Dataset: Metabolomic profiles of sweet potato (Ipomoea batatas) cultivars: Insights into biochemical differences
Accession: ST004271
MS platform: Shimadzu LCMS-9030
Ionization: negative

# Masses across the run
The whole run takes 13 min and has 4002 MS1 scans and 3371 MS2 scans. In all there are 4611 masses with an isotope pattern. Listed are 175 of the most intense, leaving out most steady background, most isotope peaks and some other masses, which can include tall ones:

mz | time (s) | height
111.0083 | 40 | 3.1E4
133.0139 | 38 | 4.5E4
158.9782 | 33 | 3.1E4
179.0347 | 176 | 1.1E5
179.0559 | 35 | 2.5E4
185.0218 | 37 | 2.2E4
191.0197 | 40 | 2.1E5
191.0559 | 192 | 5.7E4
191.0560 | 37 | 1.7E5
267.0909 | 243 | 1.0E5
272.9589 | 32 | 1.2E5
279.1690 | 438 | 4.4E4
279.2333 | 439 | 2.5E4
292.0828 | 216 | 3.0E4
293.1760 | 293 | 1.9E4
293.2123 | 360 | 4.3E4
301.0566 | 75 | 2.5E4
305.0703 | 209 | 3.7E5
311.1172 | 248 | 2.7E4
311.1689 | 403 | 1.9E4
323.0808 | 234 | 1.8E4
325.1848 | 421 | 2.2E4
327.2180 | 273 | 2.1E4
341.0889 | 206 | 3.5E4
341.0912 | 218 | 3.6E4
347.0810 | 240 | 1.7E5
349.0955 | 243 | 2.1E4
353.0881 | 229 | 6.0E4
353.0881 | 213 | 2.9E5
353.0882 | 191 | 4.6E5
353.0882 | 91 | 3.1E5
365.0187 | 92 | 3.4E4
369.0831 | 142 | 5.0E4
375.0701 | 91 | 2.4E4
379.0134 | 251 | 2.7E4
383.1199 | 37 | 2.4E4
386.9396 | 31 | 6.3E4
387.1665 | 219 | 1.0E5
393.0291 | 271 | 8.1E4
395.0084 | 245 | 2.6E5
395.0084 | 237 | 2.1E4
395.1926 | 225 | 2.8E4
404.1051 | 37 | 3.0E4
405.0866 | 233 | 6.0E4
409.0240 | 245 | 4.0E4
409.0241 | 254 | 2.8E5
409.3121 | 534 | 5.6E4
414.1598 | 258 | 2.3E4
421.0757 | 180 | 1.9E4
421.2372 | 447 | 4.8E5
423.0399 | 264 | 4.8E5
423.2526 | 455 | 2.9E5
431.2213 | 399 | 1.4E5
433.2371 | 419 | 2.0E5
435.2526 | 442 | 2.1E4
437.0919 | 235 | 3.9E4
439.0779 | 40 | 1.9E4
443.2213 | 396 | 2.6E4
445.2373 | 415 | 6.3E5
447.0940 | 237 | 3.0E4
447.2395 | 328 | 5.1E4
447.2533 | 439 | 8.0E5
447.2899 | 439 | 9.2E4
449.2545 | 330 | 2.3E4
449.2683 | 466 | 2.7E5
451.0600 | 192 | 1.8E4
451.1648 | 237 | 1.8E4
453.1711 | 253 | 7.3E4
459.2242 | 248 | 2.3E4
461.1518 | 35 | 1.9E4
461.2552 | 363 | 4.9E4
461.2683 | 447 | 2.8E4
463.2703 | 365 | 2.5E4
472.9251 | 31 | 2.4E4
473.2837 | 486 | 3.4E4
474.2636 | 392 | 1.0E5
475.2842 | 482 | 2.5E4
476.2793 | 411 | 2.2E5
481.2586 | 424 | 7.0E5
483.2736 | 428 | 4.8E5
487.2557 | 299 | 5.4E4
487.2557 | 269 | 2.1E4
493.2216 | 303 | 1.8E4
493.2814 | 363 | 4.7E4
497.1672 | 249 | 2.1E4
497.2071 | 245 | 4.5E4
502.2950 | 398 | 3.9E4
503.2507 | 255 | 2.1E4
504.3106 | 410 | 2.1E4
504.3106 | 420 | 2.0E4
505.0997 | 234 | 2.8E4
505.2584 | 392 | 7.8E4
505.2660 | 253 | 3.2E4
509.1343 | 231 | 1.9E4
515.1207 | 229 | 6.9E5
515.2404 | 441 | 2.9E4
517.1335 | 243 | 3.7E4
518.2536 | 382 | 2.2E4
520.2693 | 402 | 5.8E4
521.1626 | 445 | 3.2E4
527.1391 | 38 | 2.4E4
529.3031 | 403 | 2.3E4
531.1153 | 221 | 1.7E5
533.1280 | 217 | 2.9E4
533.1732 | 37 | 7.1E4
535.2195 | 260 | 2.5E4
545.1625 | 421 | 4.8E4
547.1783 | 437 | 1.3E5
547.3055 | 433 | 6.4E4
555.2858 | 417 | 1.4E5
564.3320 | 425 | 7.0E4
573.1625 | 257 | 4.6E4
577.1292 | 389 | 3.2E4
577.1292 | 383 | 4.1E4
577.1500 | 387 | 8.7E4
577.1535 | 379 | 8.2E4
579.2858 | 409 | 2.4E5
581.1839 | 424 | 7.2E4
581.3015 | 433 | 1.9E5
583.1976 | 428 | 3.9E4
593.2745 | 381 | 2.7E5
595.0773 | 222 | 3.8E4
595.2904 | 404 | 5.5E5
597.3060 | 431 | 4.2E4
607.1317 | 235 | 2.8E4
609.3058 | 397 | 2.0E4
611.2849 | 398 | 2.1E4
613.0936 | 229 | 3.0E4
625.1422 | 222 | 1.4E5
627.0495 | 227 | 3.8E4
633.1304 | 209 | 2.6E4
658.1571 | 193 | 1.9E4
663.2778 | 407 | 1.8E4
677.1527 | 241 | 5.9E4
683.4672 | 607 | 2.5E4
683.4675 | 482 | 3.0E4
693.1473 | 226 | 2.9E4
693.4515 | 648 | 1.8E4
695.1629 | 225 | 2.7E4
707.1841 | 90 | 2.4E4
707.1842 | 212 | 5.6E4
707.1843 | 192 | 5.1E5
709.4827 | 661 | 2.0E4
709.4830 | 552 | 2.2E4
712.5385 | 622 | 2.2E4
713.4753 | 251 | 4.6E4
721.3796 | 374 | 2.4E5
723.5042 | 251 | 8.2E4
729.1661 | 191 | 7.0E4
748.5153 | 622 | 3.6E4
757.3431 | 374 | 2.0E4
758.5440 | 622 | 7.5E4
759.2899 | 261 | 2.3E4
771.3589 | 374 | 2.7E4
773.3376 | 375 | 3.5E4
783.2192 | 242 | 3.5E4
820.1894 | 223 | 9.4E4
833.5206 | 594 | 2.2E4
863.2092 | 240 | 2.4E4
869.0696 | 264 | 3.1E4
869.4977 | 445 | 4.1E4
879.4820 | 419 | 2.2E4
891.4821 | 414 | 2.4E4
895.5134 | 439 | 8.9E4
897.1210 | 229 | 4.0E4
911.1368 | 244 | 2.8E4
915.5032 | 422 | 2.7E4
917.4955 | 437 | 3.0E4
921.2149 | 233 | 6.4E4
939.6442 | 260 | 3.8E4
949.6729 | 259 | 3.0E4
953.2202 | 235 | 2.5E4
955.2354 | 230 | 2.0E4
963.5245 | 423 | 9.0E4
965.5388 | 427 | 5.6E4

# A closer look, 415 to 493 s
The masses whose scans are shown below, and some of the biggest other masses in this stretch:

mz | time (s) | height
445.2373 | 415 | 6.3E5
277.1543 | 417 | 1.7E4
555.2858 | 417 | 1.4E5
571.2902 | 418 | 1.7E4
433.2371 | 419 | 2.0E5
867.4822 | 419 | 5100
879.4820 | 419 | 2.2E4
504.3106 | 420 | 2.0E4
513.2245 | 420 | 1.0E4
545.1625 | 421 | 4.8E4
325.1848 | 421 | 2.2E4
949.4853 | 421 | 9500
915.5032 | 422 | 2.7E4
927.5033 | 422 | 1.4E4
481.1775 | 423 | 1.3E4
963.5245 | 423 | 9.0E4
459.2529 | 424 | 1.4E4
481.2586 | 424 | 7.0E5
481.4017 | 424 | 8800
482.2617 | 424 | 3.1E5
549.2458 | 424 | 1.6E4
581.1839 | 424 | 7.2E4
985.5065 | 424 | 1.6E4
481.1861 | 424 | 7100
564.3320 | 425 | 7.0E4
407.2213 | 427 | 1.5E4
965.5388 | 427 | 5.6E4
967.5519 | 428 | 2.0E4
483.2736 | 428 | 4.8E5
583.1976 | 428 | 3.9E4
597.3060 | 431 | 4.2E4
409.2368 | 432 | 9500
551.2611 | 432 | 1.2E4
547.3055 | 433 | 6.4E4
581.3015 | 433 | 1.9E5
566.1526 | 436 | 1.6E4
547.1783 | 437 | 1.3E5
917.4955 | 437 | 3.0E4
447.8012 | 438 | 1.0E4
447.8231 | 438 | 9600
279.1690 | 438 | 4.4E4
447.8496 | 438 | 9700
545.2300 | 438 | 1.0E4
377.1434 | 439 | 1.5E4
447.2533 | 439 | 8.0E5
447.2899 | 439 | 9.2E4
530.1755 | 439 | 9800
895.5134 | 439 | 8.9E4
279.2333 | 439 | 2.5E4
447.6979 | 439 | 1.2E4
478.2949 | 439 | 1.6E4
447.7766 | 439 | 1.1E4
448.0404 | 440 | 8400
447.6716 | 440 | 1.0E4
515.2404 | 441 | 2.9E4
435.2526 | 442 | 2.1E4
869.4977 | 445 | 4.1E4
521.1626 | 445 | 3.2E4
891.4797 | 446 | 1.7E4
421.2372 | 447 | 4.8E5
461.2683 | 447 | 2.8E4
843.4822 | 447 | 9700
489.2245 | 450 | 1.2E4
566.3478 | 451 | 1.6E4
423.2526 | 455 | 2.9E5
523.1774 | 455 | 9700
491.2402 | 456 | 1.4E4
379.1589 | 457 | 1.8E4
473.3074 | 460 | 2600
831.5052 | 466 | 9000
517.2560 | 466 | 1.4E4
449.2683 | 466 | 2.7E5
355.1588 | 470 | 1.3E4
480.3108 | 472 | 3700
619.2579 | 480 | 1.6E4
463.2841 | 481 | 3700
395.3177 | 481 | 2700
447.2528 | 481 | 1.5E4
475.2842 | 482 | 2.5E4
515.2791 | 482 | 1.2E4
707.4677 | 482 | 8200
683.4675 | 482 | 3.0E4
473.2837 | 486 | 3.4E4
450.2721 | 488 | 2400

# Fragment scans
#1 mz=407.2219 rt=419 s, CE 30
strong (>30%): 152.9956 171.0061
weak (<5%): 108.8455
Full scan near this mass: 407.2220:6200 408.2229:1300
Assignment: Probably LPA 16:1, C19H37O7P, as [M-H]-.
Fragment ions:
- 152.9956 C3H6O5P-
- 171.0061 C3H8O6P-

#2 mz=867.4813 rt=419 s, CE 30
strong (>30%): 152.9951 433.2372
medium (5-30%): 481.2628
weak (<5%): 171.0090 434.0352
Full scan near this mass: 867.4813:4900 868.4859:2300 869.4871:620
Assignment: Composition C42H77O14P2-; not identified further. Class: Glycerophospholipids. This ion alone may not settle the call.
Fragment ions:
- 152.9951 C3H6O5P-

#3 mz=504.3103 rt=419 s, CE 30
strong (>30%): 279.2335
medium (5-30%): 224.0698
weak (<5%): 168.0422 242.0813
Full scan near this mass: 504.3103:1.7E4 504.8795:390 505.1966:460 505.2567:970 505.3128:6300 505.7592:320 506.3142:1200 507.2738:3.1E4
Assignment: Likely formula C25H48NO7P ([M-H]-, ion C25H47NO7P-). Class: Glycerophospholipids.
Chance of each structure for C25H48NO7P [M-H]-:
- CCCCCC=CCC=CCCCCCCCC(=O)OCC(O)COP(=O)(O)OCCN(C)C (in silico): 0.13
- CCCCCC=CCC=CCCCCCCCC(=O)OC(CO)COP(=O)(O)OCCN(C)C: 0.13
- something else: 0.74
Fragment ions:
- 224.0698 C7H15NO5P-
- 279.2335 C18H31O2-

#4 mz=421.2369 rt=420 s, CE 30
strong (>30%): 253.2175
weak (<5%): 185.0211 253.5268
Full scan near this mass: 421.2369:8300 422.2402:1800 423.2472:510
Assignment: Likely formula C20H39O7P ([M-H]-, ion C20H38O7P-). Class: Glycerophospholipids. A better scan would help confirm this.
Chance of each structure for C20H39O7P [M-H]-:
- CCCCCCC=CCCCCCCCC(=O)OCC(O)COP(=O)(O)OC (in silico): 0.16
- CCCCCCC=CCCCCCCCC(=O)OC(CO)COP(=O)(O)OC (in silico): 0.03
- something else: 0.81
Fragment ions:
- 253.2175 C16H29O2-

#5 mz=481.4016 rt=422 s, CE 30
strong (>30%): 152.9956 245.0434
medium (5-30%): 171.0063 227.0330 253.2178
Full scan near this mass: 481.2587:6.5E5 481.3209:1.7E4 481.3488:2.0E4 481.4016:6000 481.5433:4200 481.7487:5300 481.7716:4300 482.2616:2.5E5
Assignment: Reads as multiply charged ion. This ion alone may not settle the call. The spectrum may be mixed.

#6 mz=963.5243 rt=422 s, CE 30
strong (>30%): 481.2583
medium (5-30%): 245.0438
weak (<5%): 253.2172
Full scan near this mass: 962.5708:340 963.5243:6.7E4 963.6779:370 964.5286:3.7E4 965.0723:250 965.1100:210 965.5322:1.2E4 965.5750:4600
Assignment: Composition C44H85O18P2-; not identified further. Class: Glycerophospholipids. This ion alone may not settle the call.
Fragment ions:
- 245.0438 C6H14O8P-
- 253.2172 C16H29O2-

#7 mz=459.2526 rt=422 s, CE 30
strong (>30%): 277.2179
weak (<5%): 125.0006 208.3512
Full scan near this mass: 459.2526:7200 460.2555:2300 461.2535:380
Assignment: Likely formula C23H41O7P ([M-H]-, ion C23H40O7P-).
Chance of each structure for C23H41O7P [M-H]-:
- CCC=CCC=CCC=CCCCCCCCC(=O)OCC(O)COP(=O)(O)OCC: 0.41
- something else: 0.59
Fragment ions:
- 277.2179 C18H29O2-

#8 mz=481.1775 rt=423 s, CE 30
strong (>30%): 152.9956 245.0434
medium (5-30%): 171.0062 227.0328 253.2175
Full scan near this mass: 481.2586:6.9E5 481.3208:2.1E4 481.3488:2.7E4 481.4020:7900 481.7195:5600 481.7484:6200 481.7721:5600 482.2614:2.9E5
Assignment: Tentative formulas, best first: C20H35O9P2- 0.86. The first would be C20H36O9P2 as [M-H]-. If C20H35O9P2-: fragment formulas: 253.2175 C16H29O2-, 171.0062 C3H8O6P-, 152.9956 C3H6O5P-. The spectrum may be mixed.

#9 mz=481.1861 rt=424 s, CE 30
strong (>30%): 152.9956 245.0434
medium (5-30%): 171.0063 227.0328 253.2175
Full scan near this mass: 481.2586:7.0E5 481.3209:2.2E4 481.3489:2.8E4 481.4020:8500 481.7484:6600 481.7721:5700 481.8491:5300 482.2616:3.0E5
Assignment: Tentative formulas, best first: C20H34O11P- 0.81. The first would be C20H35O11P as [M-H]-. If C20H34O11P-: fragments: 253.2175 C16H29O2-, 245.0434 C6H14O8P-, 227.0328 C6H12O7P-, 171.0063 C3H8O6P-, 152.9956 C3H6O5P-. The spectrum may be mixed.

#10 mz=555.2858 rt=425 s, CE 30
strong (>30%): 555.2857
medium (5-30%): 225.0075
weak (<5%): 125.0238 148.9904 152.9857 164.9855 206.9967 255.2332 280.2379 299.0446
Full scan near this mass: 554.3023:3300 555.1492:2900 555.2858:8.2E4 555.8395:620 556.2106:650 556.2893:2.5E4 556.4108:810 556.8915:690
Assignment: Likely formula C25H48O11S ([M-H]-, ion C25H47O11S-). Class: Glycerolipids.
Fragment ions:
- 125.0238 C6H5O3-
- 148.9904 C4H5O4S-
- 152.9857 C3H5O5S-
- 164.9855 C4H5O5S-
- 206.9967 C6H7O6S-
- 225.0075 C6H9O7S-
- 255.2332 C16H31O2-
- 299.0446 C9H15O9S-
- 555.2857 precursor

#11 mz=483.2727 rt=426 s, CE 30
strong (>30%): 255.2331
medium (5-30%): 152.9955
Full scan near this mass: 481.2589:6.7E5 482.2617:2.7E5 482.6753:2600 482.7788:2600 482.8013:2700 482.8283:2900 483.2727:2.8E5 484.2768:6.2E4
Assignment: Tentatively the lipid LPG 16:0 (C22H45O9P, [M-H]-).
Fragment ions:
- 152.9955 C3H6O5P-
- 255.2331 C16H31O2-

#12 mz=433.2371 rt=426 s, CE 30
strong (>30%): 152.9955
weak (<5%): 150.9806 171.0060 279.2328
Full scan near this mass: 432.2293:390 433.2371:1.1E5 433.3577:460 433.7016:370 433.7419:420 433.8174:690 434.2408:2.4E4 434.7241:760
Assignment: Probably LPA 18:2, C21H39O7P, as [M-H]-.
Fragment ions:
- 152.9955 C3H6O5P-

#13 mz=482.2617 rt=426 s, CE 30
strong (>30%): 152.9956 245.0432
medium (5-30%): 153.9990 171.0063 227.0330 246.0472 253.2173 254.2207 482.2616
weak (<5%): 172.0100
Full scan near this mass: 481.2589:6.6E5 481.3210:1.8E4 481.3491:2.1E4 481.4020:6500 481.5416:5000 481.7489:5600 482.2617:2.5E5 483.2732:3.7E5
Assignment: Probably LPG 16:1, C22H43O9P, as [M-H]-. The selected precursor is its M+1 isotope peak.

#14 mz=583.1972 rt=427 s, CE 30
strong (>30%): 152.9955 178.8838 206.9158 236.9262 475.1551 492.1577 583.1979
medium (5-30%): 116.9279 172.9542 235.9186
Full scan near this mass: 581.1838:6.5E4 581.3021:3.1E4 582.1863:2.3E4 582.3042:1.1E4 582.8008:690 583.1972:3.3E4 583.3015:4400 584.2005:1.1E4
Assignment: Unknown.

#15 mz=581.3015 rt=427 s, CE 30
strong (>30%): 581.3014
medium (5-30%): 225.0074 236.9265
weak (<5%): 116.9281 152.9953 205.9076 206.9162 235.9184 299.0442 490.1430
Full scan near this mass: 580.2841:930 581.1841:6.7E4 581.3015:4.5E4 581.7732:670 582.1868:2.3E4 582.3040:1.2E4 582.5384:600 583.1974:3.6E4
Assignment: Tentatively the lipid SQMG 18:1 (C27H50O11S, [M-H]-). The spectrum may be mixed.

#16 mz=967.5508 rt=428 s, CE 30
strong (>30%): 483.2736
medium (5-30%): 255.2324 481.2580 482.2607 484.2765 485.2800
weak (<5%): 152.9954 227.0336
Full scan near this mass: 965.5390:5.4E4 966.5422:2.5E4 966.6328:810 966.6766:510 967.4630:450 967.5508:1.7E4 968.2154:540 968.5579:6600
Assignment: Composition C44H89O18P2-; not identified further. Class: Glycerophospholipids.
Fragment ions:
- 255.2324 C16H31O2-

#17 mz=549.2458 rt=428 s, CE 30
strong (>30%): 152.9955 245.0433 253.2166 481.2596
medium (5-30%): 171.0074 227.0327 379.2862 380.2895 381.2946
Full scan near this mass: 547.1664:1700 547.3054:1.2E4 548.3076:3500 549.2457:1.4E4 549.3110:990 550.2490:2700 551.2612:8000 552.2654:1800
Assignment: Probably LPG 16:1, C22H43O9P, as [M-H+HCOONa]-. This ion alone may not settle the call.
Fragment ions:
- 253.2166 C16H29O2-

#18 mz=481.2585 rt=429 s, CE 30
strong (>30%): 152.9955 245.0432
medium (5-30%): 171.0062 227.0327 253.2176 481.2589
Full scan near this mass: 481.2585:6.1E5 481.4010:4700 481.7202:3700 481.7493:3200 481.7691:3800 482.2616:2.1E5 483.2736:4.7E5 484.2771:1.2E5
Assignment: Comes out with scan 17, and together they fit one molecule, C22H43O9P, as [M-H+HCOONa]- there and [M-H]- here. lysophosphatidylglycerol; LPG 16:1; C22H43O9P; [M-H]-.
Fragment ions:
- 152.9955 C3H6O5P-
- 171.0062 C3H8O6P-
- 227.0327 C6H12O7P-
- 245.0432 C6H14O8P-
- 253.2176 C16H29O2-
- 481.2589 precursor

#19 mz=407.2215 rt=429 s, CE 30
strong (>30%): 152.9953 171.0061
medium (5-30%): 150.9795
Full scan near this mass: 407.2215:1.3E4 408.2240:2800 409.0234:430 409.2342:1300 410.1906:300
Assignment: Probably LPA 16:1, C19H37O7P, as [M-H]-.
Fragment ions:
- 150.9795 C3H4O5P-
- 152.9953 C3H6O5P-
- 171.0061 C3H8O6P-

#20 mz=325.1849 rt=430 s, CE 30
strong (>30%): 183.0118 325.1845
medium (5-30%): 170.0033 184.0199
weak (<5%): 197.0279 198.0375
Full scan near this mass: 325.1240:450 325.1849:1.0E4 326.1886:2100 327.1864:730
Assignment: [M-H]- of C18H30O3S; a weak lead is 4-dodecan-6-ylbenzenesulfonic acid, CCCCCCC(CCCCC)c1ccc(S(=O)(=O)O)cc1 or something close to it. Class: Benzene and substituted derivatives.
Fragment ions:
- 183.0118 C8H7O3S-
- 184.0199 C8H8O3S-•
- 197.0279 C9H9O3S-
- 325.1845 precursor

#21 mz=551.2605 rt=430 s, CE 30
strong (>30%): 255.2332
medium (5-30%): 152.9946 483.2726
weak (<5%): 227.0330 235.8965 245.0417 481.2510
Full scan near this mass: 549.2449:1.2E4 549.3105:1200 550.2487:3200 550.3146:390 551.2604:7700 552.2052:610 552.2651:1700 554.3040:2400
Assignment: Probably LPG 16:0, C22H45O9P, as [M-H+HCOONa]-. This ion alone may not settle the call.
Fragment ions:
- 255.2332 C16H31O2-

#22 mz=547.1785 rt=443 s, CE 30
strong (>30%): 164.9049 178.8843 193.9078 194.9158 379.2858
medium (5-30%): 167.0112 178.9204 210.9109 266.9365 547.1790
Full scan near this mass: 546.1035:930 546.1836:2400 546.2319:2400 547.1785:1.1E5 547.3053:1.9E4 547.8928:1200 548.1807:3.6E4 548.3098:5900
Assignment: Not annotated.

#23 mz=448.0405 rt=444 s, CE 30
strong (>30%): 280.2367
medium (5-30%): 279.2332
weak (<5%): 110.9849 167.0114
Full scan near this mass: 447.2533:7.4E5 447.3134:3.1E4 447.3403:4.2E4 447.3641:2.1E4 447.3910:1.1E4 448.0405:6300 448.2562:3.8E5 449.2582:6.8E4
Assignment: Reads as multiply charged ion. This ion alone may not settle the call. The spectrum may be mixed.

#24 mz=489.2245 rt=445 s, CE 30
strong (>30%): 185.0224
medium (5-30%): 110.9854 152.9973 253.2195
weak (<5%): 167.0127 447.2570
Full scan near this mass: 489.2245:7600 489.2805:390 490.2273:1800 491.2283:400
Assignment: This mass peaks at the same time as that of scan 4, and together they fit one molecule, C20H39O7P, as [M-H]- there and [M-H+HCOONa]- here. So this ion is probably C21H39NaO9P-.

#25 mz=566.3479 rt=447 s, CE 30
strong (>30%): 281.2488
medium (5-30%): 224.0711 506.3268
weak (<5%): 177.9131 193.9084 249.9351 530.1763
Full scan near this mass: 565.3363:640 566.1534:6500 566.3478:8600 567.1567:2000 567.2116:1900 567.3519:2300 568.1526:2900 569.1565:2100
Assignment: [M+HCOO]- of LPC 18:1, C26H52NO7P (rule-based lipid annotation).
Fragment ions:
- 224.0711 C14H10NO2-
- 281.2488 C18H33O2-
- 506.3268 C25H49NO7P- (loss of C2H4O2)

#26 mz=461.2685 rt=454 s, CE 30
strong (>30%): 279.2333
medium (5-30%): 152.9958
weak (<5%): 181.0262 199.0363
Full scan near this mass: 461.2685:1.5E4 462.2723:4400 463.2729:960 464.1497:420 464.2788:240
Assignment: Likely formula C23H43O7P ([M-H]-, ion C23H42O7P-). Class: Glycerophospholipids.
Chance of each structure for C23H43O7P [M-H]-:
- CCCCCC=CCC=CCCCCCCCC(=O)OCC(O)COP(=O)(O)OCC: 0.50
- CCCCCC=CCC=CCCCCCCCC(=O)OC(CO)COP(=O)(O)OCC (in silico): 0.04
- something else: 0.46
Fragment ions:
- 152.9958 C3H6O5P-
- 279.2333 C18H31O2-

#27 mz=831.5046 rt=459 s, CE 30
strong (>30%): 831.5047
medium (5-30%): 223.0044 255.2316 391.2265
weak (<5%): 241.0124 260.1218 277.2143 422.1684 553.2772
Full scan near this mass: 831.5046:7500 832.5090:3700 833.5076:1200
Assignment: Likely formula C43H77O13P ([M-H]-, ion C43H76O13P-). Class: Glycerophospholipids.
Fragment ions:
- 241.0124 C6H10O8P-
- 255.2316 C16H31O2-
- 260.1218 C19H16O-•
- 553.2772 C25H46O11P-
- 831.5047 precursor

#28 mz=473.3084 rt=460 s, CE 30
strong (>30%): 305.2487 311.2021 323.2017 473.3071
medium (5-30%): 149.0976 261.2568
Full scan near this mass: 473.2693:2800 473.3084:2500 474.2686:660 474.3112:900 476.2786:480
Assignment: Tentative composition C32H41O3-. The spectrum may be mixed.
Fragment ions:
- 149.0976 C10H13O-
- 305.2487 C20H33O2-
- 311.2021 C21H27O2-
- 323.2017 C22H27O2-
- 473.3071 precursor

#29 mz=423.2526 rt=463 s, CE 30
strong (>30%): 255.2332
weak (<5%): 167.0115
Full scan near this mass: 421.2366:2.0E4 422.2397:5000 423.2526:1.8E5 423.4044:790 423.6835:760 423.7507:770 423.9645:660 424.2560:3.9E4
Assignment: [M-H]- of C20H41O7P; a weak lead is CCCCCCCCCCCCCCCC(=O)OCC(O)COP(=O)(O)OC or something close to it. Class: Glycerophospholipids.
Fragment ions:
- 167.0115 C4H8O5P-
- 255.2332 C16H31O2-

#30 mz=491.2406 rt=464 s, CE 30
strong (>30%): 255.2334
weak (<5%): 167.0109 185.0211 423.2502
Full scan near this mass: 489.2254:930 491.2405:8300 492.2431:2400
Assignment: Elutes with scan 29, and the two masses fit one molecule, C20H41O7P, as [M-H]- there and [M-H+HCOONa]- here. That would make the ion C21H41NaO9P-.
Fragment ions:
- 255.2334 C16H31O2-

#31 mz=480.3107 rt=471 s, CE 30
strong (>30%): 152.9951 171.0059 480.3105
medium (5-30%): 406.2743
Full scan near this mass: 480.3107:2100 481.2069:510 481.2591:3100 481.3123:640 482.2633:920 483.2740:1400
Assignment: Composition C23H47NO7P-; not identified further. Class: Glycerophospholipids.
Fragment ions:
- 152.9951 C3H6O5P-
- 171.0059 C3H8O6P-
- 406.2743 C20H41NO5P- (loss of C3H6O2)
- 480.3105 precursor

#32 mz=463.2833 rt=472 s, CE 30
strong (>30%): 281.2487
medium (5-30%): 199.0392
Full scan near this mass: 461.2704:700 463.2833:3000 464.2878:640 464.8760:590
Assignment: Likely formula C23H45O7P ([M-H]-, ion C23H44O7P-). Class: Glycerophospholipids.
Chance of each structure for C23H45O7P [M-H]-:
- CCCCCCCCC=CCCCCCCCC(=O)OCC(O)COP(=O)(O)OCC: 0.49
- CCCCCCCCC=CCCCCCCCC(=O)OC(CO)COP(=O)(O)OCC (in silico): 0.05
- something else: 0.46
Fragment ions:
- 281.2487 C18H33O2-

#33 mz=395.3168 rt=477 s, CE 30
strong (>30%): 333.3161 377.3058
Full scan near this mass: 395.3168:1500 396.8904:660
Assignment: Lipid FA 24:2;O2 (C24H44O4, [M-H]-); chains and positions are not fixed.
Fragment ions:
- 333.3161 C23H41O- (loss of CH2O3)
- 377.3058 C24H41O3- (loss of H2O)

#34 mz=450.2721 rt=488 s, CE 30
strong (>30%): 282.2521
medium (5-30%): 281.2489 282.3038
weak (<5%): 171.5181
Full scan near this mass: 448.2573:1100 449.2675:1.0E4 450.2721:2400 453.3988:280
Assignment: Composition C22H42O7P-; not identified further. The selected precursor is its M+1 isotope peak.

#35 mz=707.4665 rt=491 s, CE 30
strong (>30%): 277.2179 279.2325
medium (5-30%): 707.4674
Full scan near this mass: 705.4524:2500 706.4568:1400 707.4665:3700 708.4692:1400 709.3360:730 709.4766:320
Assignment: Likely formula C40H69O8P ([M-H]-, ion C40H68O8P-). Class: Glycerophospholipids.
Chance of each structure for C40H69O8P [M-H]-:
- CCCCCC=CCC=CCC=CCCCCC(=O)OCC(COP(=O)(O)OC)OC(=O)CCCCCCCC=CCC=CCCCCC (in silico): 0.16
- something else: 0.84
Fragment ions:
- 277.2179 C18H29O2-
- 279.2325 C18H31O2-
- 707.4674 precursor

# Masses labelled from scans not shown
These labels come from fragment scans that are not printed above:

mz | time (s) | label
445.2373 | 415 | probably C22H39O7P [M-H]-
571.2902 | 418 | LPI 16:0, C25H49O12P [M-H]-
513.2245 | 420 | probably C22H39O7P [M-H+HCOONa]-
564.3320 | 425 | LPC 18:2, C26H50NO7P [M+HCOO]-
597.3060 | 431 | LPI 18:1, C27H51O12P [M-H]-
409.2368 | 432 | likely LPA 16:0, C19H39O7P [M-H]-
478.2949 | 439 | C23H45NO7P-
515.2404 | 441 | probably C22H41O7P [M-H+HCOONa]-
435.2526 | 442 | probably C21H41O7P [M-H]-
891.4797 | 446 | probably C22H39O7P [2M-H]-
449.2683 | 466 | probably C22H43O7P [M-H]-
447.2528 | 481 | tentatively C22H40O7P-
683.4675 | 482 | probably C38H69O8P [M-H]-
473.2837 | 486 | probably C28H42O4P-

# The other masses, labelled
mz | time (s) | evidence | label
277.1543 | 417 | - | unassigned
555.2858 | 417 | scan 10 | probably C25H48O11S [M-H]-
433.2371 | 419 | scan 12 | likely LPA 18:2, C21H39O7P [M-H]-
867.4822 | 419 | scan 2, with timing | probably [2M-H]- of the molecule that gives 433.2371 (likely LPA 18:2)
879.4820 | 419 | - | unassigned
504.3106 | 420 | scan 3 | probably C25H48NO7P [M-H]-
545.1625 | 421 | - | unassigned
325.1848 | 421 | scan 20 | tentatively 4-dodecan-6-ylbenzenesulfonic acid or an isomer, C18H30O3S [M-H]-, usually a lab contaminant
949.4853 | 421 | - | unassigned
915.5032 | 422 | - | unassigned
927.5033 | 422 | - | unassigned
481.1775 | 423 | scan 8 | unassigned
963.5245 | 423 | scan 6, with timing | probably [2M-H]- of the molecule that gives 481.2586 (LPG 16:1)
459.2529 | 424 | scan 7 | probably C23H41O7P [M-H]-
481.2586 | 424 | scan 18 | LPG 16:1, C22H43O9P [M-H]-
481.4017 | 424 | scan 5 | probably a multiply charged ion
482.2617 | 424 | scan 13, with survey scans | probably an isotope peak of 481.2586
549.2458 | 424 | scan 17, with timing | probably [M-H+HCOONa]- of the molecule that gives 481.2586 (LPG 16:1)
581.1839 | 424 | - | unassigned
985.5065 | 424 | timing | probably [2M+Na-2H]- of the molecule that gives 481.2586 (LPG 16:1)
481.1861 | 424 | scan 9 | unassigned
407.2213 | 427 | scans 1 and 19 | likely LPA 16:1, C19H37O7P [M-H]-
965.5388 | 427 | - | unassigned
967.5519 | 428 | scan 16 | C44H89O18P2-
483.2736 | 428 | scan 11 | tentatively LPG 16:0, C22H45O9P [M-H]-
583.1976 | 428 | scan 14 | unassigned
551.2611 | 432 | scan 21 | likely LPG 16:0, C22H45O9P [M-H+HCOONa]-
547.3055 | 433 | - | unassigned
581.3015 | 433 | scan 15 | tentatively SQMG 18:1, C27H50O11S [M-H]- (the spectrum may be mixed)
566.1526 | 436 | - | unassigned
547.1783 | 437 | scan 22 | unassigned
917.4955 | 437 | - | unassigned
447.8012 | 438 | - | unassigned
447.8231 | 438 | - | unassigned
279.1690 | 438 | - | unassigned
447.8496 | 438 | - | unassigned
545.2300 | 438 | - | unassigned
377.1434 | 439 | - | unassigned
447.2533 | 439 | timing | probably [M-H]- of the molecule that gives 515.2404 (C22H41O7P)
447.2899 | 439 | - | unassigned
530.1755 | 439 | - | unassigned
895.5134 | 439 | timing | probably [2M-H]- of the molecule that gives 515.2404 (C22H41O7P)
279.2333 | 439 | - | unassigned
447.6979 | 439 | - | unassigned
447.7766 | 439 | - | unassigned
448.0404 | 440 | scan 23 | probably a multiply charged ion
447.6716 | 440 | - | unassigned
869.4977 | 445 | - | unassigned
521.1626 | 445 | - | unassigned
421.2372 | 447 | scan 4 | probably C20H39O7P [M-H]-
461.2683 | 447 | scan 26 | probably C23H43O7P [M-H]-
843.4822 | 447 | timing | probably [2M-H]- of the molecule that gives 421.2372 (C20H39O7P)
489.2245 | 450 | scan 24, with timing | probably [M-H+HCOONa]- of the molecule that gives 421.2372 (C20H39O7P)
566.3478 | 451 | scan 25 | LPC 18:1, C26H52NO7P [M+HCOO]-
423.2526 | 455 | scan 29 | tentatively CCCCCCCCCCCCCCCC(=O)OCC(O)COP(=O)(O)OC or an isomer, C20H41O7P [M-H]-
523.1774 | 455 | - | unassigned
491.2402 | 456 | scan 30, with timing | probably [M-H+HCOONa]- of the molecule that gives 423.2526 (tentatively CCCCCCCCCCCCCCCC(=O)OCC(O)COP(=O)(O)OC or an isomer)
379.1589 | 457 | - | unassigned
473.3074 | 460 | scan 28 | tentatively C32H41O3- (the spectrum may be mixed)
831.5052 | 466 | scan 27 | probably C43H77O13P [M-H]-
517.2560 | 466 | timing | probably [M-H+HCOONa]- of the molecule that gives 449.2683 (C22H43O7P)
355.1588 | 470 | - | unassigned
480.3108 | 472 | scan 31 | C23H47NO7P-
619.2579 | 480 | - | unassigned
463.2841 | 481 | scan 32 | probably C23H45O7P [M-H]-
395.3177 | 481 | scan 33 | FA 24:2;O2, C24H44O4 [M-H]-
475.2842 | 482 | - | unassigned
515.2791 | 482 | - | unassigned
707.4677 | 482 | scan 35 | probably C40H69O8P [M-H]-
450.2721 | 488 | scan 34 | perhaps an isotope peak of C22H42O7P-

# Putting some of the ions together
- At 419 s, 2 masses probably come from one molecule, likely LPA 18:2 (C21H39O7P): 433.2371 [M-H]- and 867.4822 [2M-H]-.
- At 424 s, 4 masses probably come from one molecule, LPG 16:1 (C22H43O9P): 481.2586 [M-H]-, 549.2458 [M-H+HCOONa]-, 963.5245 [2M-H]- and 985.5065 [2M+Na-2H]-.
- At 441 s, 3 masses probably come from one molecule, C22H41O7P: 515.2404 [M-H+HCOONa]-, 447.2533 [M-H]- and 895.5134 [2M-H]-.
- At 447 s, 3 masses probably come from one molecule, C20H39O7P: 421.2372 [M-H]-, 489.2245 [M-H+HCOONa]- and 843.4822 [2M-H]-.
- At 455 s, 2 masses probably come from one molecule, tentatively CCCCCCCCCCCCCCCC(=O)OCC(O)COP(=O)(O)OC or an isomer (C20H41O7P): 423.2526 [M-H]- and 491.2402 [M-H+HCOONa]-.
- At 466 s, 2 masses probably come from one molecule, C22H43O7P: 449.2683 [M-H]- and 517.2560 [M-H+HCOONa]-.